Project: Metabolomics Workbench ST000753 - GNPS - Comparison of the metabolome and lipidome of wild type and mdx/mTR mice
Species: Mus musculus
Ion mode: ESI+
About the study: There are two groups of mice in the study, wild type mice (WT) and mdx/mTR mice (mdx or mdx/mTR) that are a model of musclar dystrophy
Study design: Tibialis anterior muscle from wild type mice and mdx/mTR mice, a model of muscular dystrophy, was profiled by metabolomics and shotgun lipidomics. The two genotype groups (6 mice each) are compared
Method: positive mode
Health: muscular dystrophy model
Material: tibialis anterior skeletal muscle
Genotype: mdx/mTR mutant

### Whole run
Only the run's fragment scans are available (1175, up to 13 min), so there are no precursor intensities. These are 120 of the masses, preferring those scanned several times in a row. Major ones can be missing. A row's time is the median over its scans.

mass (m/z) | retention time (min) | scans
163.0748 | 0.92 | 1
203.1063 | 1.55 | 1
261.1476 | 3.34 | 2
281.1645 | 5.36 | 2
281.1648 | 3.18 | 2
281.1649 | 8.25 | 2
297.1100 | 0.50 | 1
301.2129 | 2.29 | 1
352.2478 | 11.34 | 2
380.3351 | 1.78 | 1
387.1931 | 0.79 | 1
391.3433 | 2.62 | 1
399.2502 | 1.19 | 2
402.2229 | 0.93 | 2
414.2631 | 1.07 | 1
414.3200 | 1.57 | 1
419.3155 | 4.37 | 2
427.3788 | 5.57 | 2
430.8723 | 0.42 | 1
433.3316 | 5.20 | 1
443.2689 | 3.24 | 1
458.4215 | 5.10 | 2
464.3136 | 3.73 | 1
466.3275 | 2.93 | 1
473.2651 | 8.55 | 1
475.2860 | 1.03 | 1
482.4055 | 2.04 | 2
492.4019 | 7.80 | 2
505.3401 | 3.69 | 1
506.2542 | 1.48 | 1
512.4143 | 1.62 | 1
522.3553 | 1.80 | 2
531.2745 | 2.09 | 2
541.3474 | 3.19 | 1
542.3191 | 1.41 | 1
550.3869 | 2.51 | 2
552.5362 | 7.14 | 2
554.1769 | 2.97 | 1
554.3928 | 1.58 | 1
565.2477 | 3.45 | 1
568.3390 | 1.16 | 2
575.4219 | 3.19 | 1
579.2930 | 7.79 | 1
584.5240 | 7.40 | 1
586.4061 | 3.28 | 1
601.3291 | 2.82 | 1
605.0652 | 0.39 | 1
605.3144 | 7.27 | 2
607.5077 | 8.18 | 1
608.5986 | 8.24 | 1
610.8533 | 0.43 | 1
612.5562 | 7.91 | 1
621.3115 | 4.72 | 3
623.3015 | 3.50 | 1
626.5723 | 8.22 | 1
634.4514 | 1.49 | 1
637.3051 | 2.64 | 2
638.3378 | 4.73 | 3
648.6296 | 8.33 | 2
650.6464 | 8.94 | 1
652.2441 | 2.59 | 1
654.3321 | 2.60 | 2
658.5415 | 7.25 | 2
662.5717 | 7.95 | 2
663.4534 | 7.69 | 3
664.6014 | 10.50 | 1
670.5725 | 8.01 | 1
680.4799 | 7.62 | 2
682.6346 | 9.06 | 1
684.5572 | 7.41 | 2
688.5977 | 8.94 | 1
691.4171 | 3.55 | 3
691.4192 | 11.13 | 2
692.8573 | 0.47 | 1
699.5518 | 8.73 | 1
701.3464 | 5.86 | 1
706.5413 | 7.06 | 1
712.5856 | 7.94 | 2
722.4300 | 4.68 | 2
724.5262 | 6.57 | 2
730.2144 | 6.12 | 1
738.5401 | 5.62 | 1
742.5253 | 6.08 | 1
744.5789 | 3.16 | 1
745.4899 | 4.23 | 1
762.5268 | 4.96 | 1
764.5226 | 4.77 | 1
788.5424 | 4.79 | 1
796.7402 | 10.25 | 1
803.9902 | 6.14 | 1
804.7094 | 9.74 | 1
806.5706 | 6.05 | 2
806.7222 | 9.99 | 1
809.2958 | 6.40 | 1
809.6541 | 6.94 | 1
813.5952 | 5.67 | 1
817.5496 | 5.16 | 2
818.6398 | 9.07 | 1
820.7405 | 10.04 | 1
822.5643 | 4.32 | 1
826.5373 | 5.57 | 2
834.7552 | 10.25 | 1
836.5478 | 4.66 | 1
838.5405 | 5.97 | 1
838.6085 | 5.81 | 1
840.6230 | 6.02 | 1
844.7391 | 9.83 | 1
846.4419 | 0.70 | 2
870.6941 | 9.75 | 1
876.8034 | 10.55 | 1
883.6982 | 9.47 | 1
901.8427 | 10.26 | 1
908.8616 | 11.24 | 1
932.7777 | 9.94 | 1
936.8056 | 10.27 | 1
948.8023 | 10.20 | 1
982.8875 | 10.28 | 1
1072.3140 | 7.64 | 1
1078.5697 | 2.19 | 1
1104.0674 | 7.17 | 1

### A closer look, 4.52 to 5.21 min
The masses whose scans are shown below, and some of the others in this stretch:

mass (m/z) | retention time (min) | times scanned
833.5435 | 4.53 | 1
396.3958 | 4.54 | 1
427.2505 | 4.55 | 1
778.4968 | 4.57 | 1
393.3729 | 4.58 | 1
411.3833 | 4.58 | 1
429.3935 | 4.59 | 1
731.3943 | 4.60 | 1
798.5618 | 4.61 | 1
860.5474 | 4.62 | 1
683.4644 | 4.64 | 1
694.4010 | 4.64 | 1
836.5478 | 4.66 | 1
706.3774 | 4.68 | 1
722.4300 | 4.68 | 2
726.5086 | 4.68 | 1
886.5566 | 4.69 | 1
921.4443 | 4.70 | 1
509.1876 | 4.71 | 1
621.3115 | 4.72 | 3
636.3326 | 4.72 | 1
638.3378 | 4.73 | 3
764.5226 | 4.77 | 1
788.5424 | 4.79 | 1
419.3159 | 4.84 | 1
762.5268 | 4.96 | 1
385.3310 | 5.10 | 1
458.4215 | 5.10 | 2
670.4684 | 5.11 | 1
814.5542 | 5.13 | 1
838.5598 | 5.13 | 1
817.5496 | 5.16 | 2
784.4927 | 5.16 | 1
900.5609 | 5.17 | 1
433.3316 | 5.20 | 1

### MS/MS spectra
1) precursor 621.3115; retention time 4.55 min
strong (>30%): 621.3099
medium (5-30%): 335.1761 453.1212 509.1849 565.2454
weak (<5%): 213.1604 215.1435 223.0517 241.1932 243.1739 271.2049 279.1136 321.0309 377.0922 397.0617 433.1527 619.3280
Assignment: Ion C33H51O7P2+, likely [M+H]+ of C33H50O7P2; structure open. Estimated probability 0.93. Class: Benzene and substituted derivatives.
Annotated peaks: 215.1435: C15H19O+; 223.0517: C11H12O3P+; 271.2049: C19H27O+; 397.0617: C17H19O7P2+; 433.1527: C19H31O7P2+; 453.1212: C21H27O7P2+; 509.1849: C25H35O7P2+; 565.2454: C29H43O7P2+ loss of C4H8; 621.3099: C33H51O7P2+ precursor

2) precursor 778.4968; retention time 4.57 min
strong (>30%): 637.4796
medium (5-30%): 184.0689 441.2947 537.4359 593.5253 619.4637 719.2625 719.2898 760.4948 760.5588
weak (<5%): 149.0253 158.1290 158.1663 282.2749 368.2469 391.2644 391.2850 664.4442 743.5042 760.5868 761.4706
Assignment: Best ion formula, uncertain: C43H73NO9P+.

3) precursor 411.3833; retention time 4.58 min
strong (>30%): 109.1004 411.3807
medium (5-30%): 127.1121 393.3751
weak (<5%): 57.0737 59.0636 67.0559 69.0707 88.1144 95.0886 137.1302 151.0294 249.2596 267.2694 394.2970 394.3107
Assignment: The ion is C26H51O3+. Estimated probability 1.00. Class: Fatty Acyls.
Annotated peaks: 109.1004: C8H13+; 127.1121: C8H15O+; 267.2694: C18H35O+; 393.3751: C26H49O2+ loss of H2O; 411.3807: C26H51O3+ precursor

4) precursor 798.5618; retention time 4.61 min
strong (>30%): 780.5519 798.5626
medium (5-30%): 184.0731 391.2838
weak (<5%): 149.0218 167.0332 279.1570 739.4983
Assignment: Ion C44H81NO9P+, likely [M+H]+ of C44H80NO9P; structure open. Estimated probability 0.91.
Annotated peaks: 184.0731: C5H15NO4P+; 391.2838: C24H39O4+; 780.5519: C44H79NO8P+ loss of H2O; 798.5626: C44H81NO9P+ precursor

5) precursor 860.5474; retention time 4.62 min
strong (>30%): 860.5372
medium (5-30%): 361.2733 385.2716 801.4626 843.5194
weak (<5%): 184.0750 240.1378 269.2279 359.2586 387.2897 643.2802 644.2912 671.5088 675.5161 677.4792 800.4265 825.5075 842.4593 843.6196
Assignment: Best ion formula, uncertain: C48H79NO10P+.
Annotated peaks: 184.0750: C12H10NO+; 240.1378: C16H18NO+; 269.2279: C20H29+; 359.2586: C23H35O3+; 361.2733: C23H37O3+; 387.2897: C25H39O3+; 825.5075: C48H74O9P+ loss of H2O + NH3; 843.5194: C48H76O10P+ loss of NH3; 860.5372: C48H79NO10P+ precursor

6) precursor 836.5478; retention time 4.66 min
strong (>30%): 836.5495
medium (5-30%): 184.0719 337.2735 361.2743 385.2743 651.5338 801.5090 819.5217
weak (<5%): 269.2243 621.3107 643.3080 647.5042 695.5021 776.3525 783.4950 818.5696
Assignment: Level 3: PS 40:6 | C46H78NO10P | [M+H]+.
Annotated peaks: 337.2735: C21H37O3+; 361.2743: C23H37O3+; 783.4950: C46H72O8P+ loss of 2 H2O + NH3; 801.5090: C46H74O9P+ loss of H2O + NH3; 819.5217: C46H76O10P+ loss of NH3; 836.5495: C46H79NO10P+ precursor

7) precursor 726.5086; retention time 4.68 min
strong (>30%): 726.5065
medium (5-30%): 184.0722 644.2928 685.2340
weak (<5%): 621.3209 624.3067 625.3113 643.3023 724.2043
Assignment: Level 3: PC 32:4 | C40H72NO8P | [M+H]+.

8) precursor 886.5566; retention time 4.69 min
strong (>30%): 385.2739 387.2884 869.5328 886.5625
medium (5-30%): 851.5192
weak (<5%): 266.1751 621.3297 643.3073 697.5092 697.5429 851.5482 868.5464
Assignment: Ion C50H81NO10P+, likely [M+NH4]+ of C50H77O10P; structure open. Estimated probability 0.98. Class: Glycerophospholipids.
Annotated peaks: 266.1751: C15H24NO3+; 387.2884: C25H39O3+; 851.5192: C50H76O9P+ loss of H2O + NH3; 869.5328: C50H78O10P+ loss of NH3; 886.5625: C50H81NO10P+ precursor

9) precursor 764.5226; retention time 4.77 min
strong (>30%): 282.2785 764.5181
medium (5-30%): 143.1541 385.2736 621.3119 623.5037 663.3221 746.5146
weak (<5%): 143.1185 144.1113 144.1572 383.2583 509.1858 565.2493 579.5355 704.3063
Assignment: Best ion formula, uncertain: C43H75NO8P+. Estimated probability 0.76. Class: Glycerophospholipids.
Structure candidates for C43H74NO8P [M+H]+, most likely first: CCC=CCC=CCC=CCC=CCC=CCC=CCCC(=O)OCC(O)COP(=O)(O)OCCNC(=O)CCCCCCCCCCCCCCC: 21%; something else: 79%
Annotated peaks: 282.2785: C18H36NO+; 579.5355: C37H71O4+; 623.5037: C41H67O4+; 746.5146: C43H73NO7P+ loss of H2O; 764.5181: C43H75NO8P+ precursor

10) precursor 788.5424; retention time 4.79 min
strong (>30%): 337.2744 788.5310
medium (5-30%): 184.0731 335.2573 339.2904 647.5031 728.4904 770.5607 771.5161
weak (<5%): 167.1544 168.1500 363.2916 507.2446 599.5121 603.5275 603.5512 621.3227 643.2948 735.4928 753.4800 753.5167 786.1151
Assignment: Ion C42H79NO10P+, likely [M+NH4]+ of C42H75O10P; structure open. Estimated probability 0.94. Class: Glycerophospholipids.
Annotated peaks: 184.0731: C5H15NO4P+; 335.2573: C21H35O3+; 337.2744: C21H37O3+; 339.2904: C21H39O3+; 647.5031: C36H72O7P+; 728.4904: C39H71NO9P+ loss of C3H8O; 735.4928: C42H72O8P+ loss of 2 H2O + NH3; 771.5161: C42H76O10P+ loss of NH3

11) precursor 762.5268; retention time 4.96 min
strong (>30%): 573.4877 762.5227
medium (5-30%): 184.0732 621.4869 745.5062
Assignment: Level 3: PG 34:3 | C40H73O10P | [M+NH4]+.
Annotated peaks: 573.4877: C37H65O4+; 621.4869: C34H70O7P+; 745.5062: C40H74O10P+ loss of NH3; 762.5227: C40H77NO10P+ precursor

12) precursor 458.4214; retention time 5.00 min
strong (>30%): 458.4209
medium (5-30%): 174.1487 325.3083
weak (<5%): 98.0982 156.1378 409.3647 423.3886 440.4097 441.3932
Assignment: The ion is C27H56NO4+. Estimated probability 0.99. Class: Fatty Acyls.
Annotated peaks: 156.1378: C9H18NO+; 174.1487: C9H20NO2+; 325.3083: C21H41O2+; 440.4097: C27H54NO3+ loss of H2O; 441.3932: C27H53O4+ loss of NH3; 458.4209: C27H56NO4+ precursor

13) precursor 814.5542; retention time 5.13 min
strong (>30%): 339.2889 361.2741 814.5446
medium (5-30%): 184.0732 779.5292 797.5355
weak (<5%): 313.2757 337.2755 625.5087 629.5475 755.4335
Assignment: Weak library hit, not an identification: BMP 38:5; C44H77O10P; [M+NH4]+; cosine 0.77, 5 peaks.

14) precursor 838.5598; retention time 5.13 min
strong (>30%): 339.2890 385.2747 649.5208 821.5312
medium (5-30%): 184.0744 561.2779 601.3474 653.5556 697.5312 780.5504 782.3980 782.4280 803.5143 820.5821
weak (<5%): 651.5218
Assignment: The ion is C46H81NO10P+. Estimated probability 1.00. Class: Glycerophospholipids.
Annotated peaks: 184.0744: C5H15NO4P+; 339.2890: C21H39O3+; 385.2747: C25H37O3+; 601.3474: C31H54O9P+; 651.5218: C39H71O7+; 697.5312: C44H74O4P+; 780.5504: C44H79NO8P+ loss of C2H2O2; 821.5312: C46H78O10P+ loss of NH3

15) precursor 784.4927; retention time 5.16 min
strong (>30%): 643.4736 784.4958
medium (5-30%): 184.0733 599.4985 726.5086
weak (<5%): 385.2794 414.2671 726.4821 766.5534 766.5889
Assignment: The ion is C45H71NO8P+. Estimated probability 0.94. Class: Glycerophospholipids.
Annotated peaks: 184.0733: C5H15NO4P+; 643.4736: C43H63O4+; 726.4821: C43H69NO6P+ loss of C2H2O2; 784.4958: C45H71NO8P+ precursor

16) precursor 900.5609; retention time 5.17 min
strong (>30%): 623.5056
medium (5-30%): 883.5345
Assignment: Ion C47H83NO13P+, likely [M+NH4]+ of C47H79O13P; structure open. Estimated probability 1.00. Class: Glycerophospholipids.
Annotated peaks: 883.5345: C47H80O13P+ loss of NH3

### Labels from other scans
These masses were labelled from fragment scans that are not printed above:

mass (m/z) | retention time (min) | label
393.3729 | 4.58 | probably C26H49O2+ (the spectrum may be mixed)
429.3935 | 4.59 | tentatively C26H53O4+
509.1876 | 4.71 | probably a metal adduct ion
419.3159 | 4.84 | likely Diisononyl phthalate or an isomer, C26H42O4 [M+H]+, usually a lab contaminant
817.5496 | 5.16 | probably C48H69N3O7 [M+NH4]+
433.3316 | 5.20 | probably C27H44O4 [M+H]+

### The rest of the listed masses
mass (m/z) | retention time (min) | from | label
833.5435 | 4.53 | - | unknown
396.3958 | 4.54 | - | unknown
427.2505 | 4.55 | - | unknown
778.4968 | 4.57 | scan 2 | tentatively C43H73NO9P+
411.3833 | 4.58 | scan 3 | C26H51O3+
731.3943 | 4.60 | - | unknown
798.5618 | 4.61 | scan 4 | probably C44H80NO9P [M+H]+
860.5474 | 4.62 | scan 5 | tentatively C48H79NO10P+
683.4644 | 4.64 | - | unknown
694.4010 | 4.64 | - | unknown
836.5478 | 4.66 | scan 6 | PS 40:6, C46H78NO10P [M+H]+
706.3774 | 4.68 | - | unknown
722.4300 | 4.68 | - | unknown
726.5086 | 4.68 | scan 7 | PC 32:4, C40H72NO8P [M+H]+
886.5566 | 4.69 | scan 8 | probably C50H77O10P [M+NH4]+
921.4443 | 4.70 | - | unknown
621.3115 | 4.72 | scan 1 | probably C33H50O7P2 [M+H]+
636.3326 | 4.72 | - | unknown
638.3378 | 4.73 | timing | probably [M+NH4]+ of the molecule that gives 621.3115 (C33H50O7P2)
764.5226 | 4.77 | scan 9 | tentatively C43H75NO8P+
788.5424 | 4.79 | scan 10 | probably C42H75O10P [M+NH4]+
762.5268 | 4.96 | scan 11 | PG 34:3 or its isomer BMP, C40H73O10P [M+NH4]+
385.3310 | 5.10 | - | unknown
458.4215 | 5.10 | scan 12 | C27H56NO4+
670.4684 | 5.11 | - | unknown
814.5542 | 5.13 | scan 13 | unknown
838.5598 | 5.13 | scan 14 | C46H81NO10P+
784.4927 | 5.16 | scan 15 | C45H71NO8P+
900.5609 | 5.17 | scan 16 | probably C47H79O13P [M+NH4]+

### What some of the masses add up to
- At 4.72 min, 2 masses probably come from one molecule, C33H50O7P2: 621.3115 [M+H]+ and 638.3378 [M+NH4]+.